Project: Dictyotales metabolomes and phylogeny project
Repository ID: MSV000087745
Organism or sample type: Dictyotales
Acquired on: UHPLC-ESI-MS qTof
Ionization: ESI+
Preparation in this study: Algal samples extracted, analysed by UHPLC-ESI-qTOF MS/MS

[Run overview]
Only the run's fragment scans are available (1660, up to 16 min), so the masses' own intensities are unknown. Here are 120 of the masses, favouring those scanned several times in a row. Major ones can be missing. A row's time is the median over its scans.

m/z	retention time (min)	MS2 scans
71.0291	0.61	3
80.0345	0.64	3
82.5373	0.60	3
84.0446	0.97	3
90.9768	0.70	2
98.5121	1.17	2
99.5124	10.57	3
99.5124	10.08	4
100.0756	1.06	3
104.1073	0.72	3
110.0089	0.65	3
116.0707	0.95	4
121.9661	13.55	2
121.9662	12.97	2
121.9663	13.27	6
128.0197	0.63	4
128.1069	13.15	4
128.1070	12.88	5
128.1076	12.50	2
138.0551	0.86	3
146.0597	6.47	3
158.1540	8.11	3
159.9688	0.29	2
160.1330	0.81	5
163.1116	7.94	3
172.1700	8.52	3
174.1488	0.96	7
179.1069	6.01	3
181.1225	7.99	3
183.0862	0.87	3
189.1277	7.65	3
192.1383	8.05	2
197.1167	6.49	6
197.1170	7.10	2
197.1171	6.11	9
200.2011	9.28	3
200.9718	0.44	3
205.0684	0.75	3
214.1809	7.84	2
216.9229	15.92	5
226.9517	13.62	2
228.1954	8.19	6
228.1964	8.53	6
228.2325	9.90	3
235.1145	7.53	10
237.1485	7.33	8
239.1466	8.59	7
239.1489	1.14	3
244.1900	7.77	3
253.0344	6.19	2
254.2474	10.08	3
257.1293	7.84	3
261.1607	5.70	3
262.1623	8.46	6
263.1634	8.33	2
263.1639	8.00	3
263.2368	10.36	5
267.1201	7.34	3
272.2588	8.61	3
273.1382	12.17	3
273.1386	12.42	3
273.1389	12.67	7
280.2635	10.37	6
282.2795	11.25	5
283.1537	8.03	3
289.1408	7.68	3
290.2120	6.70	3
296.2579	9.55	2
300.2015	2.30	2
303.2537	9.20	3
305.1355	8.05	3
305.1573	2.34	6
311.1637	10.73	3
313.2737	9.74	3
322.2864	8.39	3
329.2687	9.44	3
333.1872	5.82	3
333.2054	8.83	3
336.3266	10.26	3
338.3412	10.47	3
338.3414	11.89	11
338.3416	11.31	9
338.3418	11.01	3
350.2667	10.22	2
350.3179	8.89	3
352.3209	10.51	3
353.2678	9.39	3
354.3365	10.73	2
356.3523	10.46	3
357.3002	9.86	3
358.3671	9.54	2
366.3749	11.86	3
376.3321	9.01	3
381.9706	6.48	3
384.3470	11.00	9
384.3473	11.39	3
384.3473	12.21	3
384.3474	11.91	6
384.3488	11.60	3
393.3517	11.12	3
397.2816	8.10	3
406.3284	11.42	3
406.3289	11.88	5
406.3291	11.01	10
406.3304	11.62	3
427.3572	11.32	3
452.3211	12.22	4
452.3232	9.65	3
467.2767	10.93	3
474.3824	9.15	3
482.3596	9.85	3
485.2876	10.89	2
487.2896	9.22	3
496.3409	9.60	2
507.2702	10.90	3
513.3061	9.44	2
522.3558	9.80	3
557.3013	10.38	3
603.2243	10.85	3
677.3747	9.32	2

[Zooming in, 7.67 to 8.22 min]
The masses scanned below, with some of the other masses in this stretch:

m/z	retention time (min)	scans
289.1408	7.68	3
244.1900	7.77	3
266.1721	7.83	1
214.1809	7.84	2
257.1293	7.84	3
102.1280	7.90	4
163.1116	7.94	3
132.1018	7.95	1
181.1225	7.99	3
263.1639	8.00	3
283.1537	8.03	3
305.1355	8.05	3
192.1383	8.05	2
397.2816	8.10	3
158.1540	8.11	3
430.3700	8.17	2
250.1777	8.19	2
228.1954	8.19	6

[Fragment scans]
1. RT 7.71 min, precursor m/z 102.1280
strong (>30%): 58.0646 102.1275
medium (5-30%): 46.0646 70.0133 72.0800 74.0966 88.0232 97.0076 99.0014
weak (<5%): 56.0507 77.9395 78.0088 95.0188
Likely formula C6H15N ([M+H]+, ion C6H16N+). Class: Organonitrogen compounds.
Assigned peaks: m/z 102.1275 C6H16N+ precursor | m/z 74.0966 C4H12N+ (C2H4 lost) | m/z 72.0800 C4H10N+ (C2H6 lost) | m/z 58.0646 C3H8N+ (C3H8 lost) | m/z 46.0646 C2H8N+ (C4H8 lost)
Candidates for C6H15N [M+H]+, with the chance of each: Triethylamine, CCN(CC)CC: 0.38 | not listed: 0.62

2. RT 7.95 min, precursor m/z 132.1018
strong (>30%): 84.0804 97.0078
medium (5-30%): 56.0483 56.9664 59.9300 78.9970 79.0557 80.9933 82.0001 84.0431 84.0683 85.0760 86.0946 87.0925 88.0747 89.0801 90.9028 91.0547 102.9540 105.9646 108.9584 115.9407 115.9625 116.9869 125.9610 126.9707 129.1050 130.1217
The ion is C6H14NO2+. Much of the strong signal is not assigned to this ion.

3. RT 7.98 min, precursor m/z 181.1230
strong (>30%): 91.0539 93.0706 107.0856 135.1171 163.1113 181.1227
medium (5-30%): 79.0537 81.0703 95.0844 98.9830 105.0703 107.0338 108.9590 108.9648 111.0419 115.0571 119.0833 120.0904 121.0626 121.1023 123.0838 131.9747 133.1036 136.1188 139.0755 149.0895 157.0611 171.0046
Likely formula C11H16O2 ([M+H]+, ion C11H17O2+).
Assigned peaks: m/z 181.1227 C11H17O2+ precursor | m/z 163.1113 C11H15O+ (H2O lost) | m/z 139.0755 C8H11O2+ (C3H6 lost) | m/z 135.1171 C10H15+ (CH2O2 lost) | m/z 107.0856 C8H11+ (C3H6O2 lost) | m/z 105.0703 C8H9+ (C3H8O2 lost) | m/z 93.0706 C7H9+ (C4H8O2 lost) | m/z 91.0539 C7H7+ (C4H10O2 lost) | m/z 81.0703 C6H9+ | m/z 79.0537 C6H7+
Candidates for C11H16O2 [M+H]+, with the chance of each: Dihydroactinidiolide, CC1(C)CCCC2(C)OC(=O)C=C12: 0.13 | not listed: 0.87

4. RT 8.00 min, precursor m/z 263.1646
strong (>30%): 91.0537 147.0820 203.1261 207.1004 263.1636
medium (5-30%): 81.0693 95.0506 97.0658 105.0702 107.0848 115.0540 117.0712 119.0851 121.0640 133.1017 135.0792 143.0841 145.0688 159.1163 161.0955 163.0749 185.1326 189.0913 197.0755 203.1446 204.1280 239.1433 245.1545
Tentative composition C16H23O3+. This scan alone may not settle the call.
Assigned peaks: m/z 263.1636 C16H23O3+ precursor | m/z 245.1545 C16H21O2+ (H2O lost) | m/z 207.1004 C12H15O3+ (C4H8 lost) | m/z 189.0913 C12H13O2+ (C4H10O lost) | m/z 185.1326 C14H17+ (C2H6O3 lost) | m/z 163.0749 C10H11O2+ | m/z 161.0955 C11H13O+ | m/z 159.1163 C12H15+ | m/z 133.1017 C10H13+ | m/z 121.0640 C8H9O+ | m/z 119.0851 C9H11+ | m/z 115.0540 C9H7+ | m/z 107.0848 C8H11+ | m/z 105.0702 C8H9+ | m/z 91.0537 C7H7+ | m/z 81.0693 C6H9+

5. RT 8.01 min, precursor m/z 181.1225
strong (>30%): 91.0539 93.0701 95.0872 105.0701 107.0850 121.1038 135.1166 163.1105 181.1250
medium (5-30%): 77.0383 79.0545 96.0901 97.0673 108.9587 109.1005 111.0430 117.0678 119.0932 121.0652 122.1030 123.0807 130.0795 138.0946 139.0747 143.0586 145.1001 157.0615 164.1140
Neutral losses: C3H6 to 139.0747, CH2O2 to 135.1166. Tentative formulas, best first: C11H17O2+ 0.86. Under C11H17O2+: fragments: 139.0747 C8H11O2+, 135.1166 C10H15+, 123.0807 C8H11O+, 121.0652 C8H9O+, 109.1005 C8H13+, 107.0850 C8H11+, 105.0701 C8H9+, 93.0701 C7H9+, 91.0539 C7H7+, 79.0545 C6H7+, 77.0383 C6H5+.

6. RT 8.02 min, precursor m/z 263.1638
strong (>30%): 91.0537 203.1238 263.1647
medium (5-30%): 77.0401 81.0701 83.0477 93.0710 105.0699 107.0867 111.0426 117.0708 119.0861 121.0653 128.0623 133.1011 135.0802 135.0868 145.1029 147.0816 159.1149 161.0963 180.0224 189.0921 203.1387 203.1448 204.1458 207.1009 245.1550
The ion is C16H23O3+. This scan alone may not settle the call.

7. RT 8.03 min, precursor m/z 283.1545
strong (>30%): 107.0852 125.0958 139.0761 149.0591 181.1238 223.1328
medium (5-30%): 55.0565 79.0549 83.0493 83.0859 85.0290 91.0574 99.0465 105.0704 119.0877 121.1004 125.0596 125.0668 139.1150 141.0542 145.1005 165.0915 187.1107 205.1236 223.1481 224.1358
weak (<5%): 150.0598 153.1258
Likely formula C15H22O5 ([M+H]+, ion C15H23O5+).
Assigned peaks: m/z 223.1328 C13H19O3+ (C2H4O2 lost) | m/z 187.1107 C13H15O+ | m/z 165.0915 C10H13O2+ | m/z 149.0591 C9H9O2+ | m/z 145.1005 C11H13+ | m/z 141.0542 C7H9O3+ | m/z 139.0761 C8H11O2+ | m/z 125.0958 C8H13O+ | m/z 125.0596 C7H9O2+ | m/z 121.1004 C9H13+ | m/z 107.0852 C8H11+ | m/z 105.0704 C8H9+ | m/z 85.0290 C4H5O2+ | m/z 83.0859 C6H11+ | m/z 83.0493 C5H7O+ | m/z 79.0549 C6H7+

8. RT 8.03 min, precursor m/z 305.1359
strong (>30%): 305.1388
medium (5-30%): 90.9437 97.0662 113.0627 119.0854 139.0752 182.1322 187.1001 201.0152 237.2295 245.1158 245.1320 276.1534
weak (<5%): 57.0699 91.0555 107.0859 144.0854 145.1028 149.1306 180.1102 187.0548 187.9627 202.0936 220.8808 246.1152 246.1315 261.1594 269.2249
Appears at about the same time as scan 7, and the two masses fit one molecule, C15H22O5, as [M+H]+ there and [M+Na]+ here. Without that clue: Neutral losses: C2H4O2 to 245.1158. Fragments with one fitting formula: 119.0854 C9H11+, 107.0859 C8H11+, 57.0699 C4H9+.

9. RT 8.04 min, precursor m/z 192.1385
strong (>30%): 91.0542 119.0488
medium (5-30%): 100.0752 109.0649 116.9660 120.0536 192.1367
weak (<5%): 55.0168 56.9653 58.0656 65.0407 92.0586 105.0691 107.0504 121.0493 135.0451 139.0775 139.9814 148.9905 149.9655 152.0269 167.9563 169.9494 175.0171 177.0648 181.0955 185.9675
The ion is C12H18NO+. Class: Benzene and substituted derivatives. This scan alone may not settle the call.
Assigned peaks: m/z 192.1367 C12H18NO+ precursor | m/z 119.0488 C8H7O+ (C4H11N lost) | m/z 109.0649 C7H9O+ (C5H9N lost) | m/z 100.0752 C5H10NO+ (C7H8 lost) | m/z 91.0542 C7H7+

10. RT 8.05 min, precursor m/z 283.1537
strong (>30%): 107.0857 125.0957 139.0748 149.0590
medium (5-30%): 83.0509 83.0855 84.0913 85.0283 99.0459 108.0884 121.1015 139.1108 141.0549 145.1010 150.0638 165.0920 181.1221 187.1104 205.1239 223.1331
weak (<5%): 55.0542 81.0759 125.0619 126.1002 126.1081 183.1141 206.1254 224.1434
Likely formula C15H22O5 ([M+H]+, ion C15H23O5+).
Assigned peaks: m/z 223.1331 C13H19O3+ (C2H4O2 lost) | m/z 181.1221 C11H17O2+ | m/z 149.0590 C9H9O2+ | m/z 145.1010 C11H13+ | m/z 141.0549 C7H9O3+ | m/z 139.1108 C9H15O+ | m/z 139.0748 C8H11O2+ | m/z 125.0957 C8H13O+ | m/z 121.1015 C9H13+ | m/z 107.0857 C8H11+ | m/z 85.0283 C4H5O2+ | m/z 83.0855 C6H11+ | m/z 55.0542 C4H7+

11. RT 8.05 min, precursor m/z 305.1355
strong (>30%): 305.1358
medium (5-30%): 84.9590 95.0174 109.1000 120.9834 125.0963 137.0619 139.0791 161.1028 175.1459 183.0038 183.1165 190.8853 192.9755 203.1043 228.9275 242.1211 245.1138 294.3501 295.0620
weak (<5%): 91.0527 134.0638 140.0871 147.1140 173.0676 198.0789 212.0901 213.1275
Elutes with scan 7, and the two masses fit one molecule, C15H22O5, as [M+H]+ there and [M+Na]+ here. The ion is then C15H22NaO5+.

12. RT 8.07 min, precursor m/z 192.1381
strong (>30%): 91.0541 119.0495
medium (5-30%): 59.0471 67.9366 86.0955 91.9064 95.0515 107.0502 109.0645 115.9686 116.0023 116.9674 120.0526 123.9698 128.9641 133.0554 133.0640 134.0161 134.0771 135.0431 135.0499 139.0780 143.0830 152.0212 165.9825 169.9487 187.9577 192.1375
The ion is C12H18NO+.
Assigned peaks: m/z 192.1375 C12H18NO+ precursor | m/z 133.0640 C9H9O+ (C3H9N lost) | m/z 119.0495 C8H7O+ (C4H11N lost) | m/z 109.0645 C7H9O+ (C5H9N lost) | m/z 91.0541 C7H7+ | m/z 86.0955 C5H12N+

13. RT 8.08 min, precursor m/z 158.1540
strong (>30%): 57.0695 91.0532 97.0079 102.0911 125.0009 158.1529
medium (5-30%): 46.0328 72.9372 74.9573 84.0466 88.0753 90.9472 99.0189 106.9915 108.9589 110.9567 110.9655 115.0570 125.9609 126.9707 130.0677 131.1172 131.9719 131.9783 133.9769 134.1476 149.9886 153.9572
Tentative composition C9H20NO+. Much of the strong signal is not assigned to this ion.

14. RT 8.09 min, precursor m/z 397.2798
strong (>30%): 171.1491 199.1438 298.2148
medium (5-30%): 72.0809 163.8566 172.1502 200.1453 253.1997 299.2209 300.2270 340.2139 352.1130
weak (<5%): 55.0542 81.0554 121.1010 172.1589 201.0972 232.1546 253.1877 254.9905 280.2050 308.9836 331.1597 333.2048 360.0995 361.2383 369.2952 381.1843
Tentative composition C20H37N4O4+.
Assigned peaks: m/z 201.0972 C7H13N4O3+ | m/z 199.1438 C10H19N2O2+ | m/z 171.1491 C9H19N2O+ | m/z 72.0809 C4H10N+ | m/z 55.0542 C4H7+

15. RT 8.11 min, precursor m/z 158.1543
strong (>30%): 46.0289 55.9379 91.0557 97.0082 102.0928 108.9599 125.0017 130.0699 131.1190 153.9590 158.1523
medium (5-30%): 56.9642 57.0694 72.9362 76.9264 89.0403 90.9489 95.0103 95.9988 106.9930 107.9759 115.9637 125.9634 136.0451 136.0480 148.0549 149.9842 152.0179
Neutral losses: C4H8 to 102.0928. Fragments with one fitting formula: 57.0694 C4H9+.

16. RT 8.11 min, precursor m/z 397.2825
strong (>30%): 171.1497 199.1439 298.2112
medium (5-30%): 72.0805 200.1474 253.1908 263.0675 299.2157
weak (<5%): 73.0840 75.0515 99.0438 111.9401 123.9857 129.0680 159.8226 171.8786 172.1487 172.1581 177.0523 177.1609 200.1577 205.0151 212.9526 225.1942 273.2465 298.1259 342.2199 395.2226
Tentative composition C20H37N4O4+.
Assigned peaks: m/z 298.2112 C15H28N3O3+ (C5H9NO lost) | m/z 253.1908 C14H25N2O2+ | m/z 199.1439 C10H19N2O2+ | m/z 171.1497 C9H19N2O+ | m/z 72.0805 C4H10N+

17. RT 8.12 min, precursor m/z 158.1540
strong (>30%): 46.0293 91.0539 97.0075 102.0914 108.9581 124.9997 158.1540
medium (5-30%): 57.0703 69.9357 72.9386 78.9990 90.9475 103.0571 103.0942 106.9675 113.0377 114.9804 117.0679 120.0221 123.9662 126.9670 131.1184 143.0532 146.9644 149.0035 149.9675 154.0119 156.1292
Tentative composition C9H20NO+. Much of the strong signal is not assigned to this ion.

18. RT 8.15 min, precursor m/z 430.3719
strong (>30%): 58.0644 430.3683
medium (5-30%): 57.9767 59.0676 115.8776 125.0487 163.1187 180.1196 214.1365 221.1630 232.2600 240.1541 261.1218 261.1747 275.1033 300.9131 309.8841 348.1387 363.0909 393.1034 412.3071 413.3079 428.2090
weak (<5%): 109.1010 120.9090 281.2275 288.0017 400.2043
Fragments with one fitting formula: 109.1010 C8H13+, 58.0644 C3H8N+.

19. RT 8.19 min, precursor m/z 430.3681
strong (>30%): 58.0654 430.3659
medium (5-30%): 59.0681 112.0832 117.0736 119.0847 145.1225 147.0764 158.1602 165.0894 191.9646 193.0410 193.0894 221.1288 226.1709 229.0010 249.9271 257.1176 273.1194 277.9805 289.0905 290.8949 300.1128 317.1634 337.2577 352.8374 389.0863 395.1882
Tentative composition C28H48NO2+.

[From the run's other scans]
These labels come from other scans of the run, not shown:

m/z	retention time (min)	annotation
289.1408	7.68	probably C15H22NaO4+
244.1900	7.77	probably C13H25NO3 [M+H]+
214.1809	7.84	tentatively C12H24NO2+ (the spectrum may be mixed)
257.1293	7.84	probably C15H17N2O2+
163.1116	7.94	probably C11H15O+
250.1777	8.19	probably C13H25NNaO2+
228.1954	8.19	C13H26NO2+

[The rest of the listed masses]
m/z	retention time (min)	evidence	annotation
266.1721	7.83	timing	probably [M+Na]+ of the molecule that gives 244.1900 (C13H25NO3)
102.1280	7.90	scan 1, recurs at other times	probably C6H15N [M+H]+ (perhaps background, or a peak's tail)
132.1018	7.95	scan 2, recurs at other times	probably C6H14NO2+ (the spectrum may be mixed) (perhaps background, or a peak's tail)
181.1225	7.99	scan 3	probably C11H16O2 [M+H]+
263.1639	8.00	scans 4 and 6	tentatively C16H23O3+
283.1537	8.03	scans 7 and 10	probably C15H22O5 [M+H]+
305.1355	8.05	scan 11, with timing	probably [M+Na]+ of the molecule that gives 283.1537 (C15H22O5)
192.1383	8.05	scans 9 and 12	probably C12H18NO+
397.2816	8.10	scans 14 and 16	tentatively C20H37N4O4+
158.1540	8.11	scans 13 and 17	tentatively C9H20NO+ (the spectrum may be mixed)
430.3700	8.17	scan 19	tentatively C28H48NO2+

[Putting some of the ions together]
- At 7.77 min, 2 masses probably come from one molecule, C13H25NO3: 244.1900 [M+H]+ and 266.1721 [M+Na]+.
- At 8.03 min, 2 masses probably come from one molecule, C15H22O5: 283.1537 [M+H]+ and 305.1355 [M+Na]+.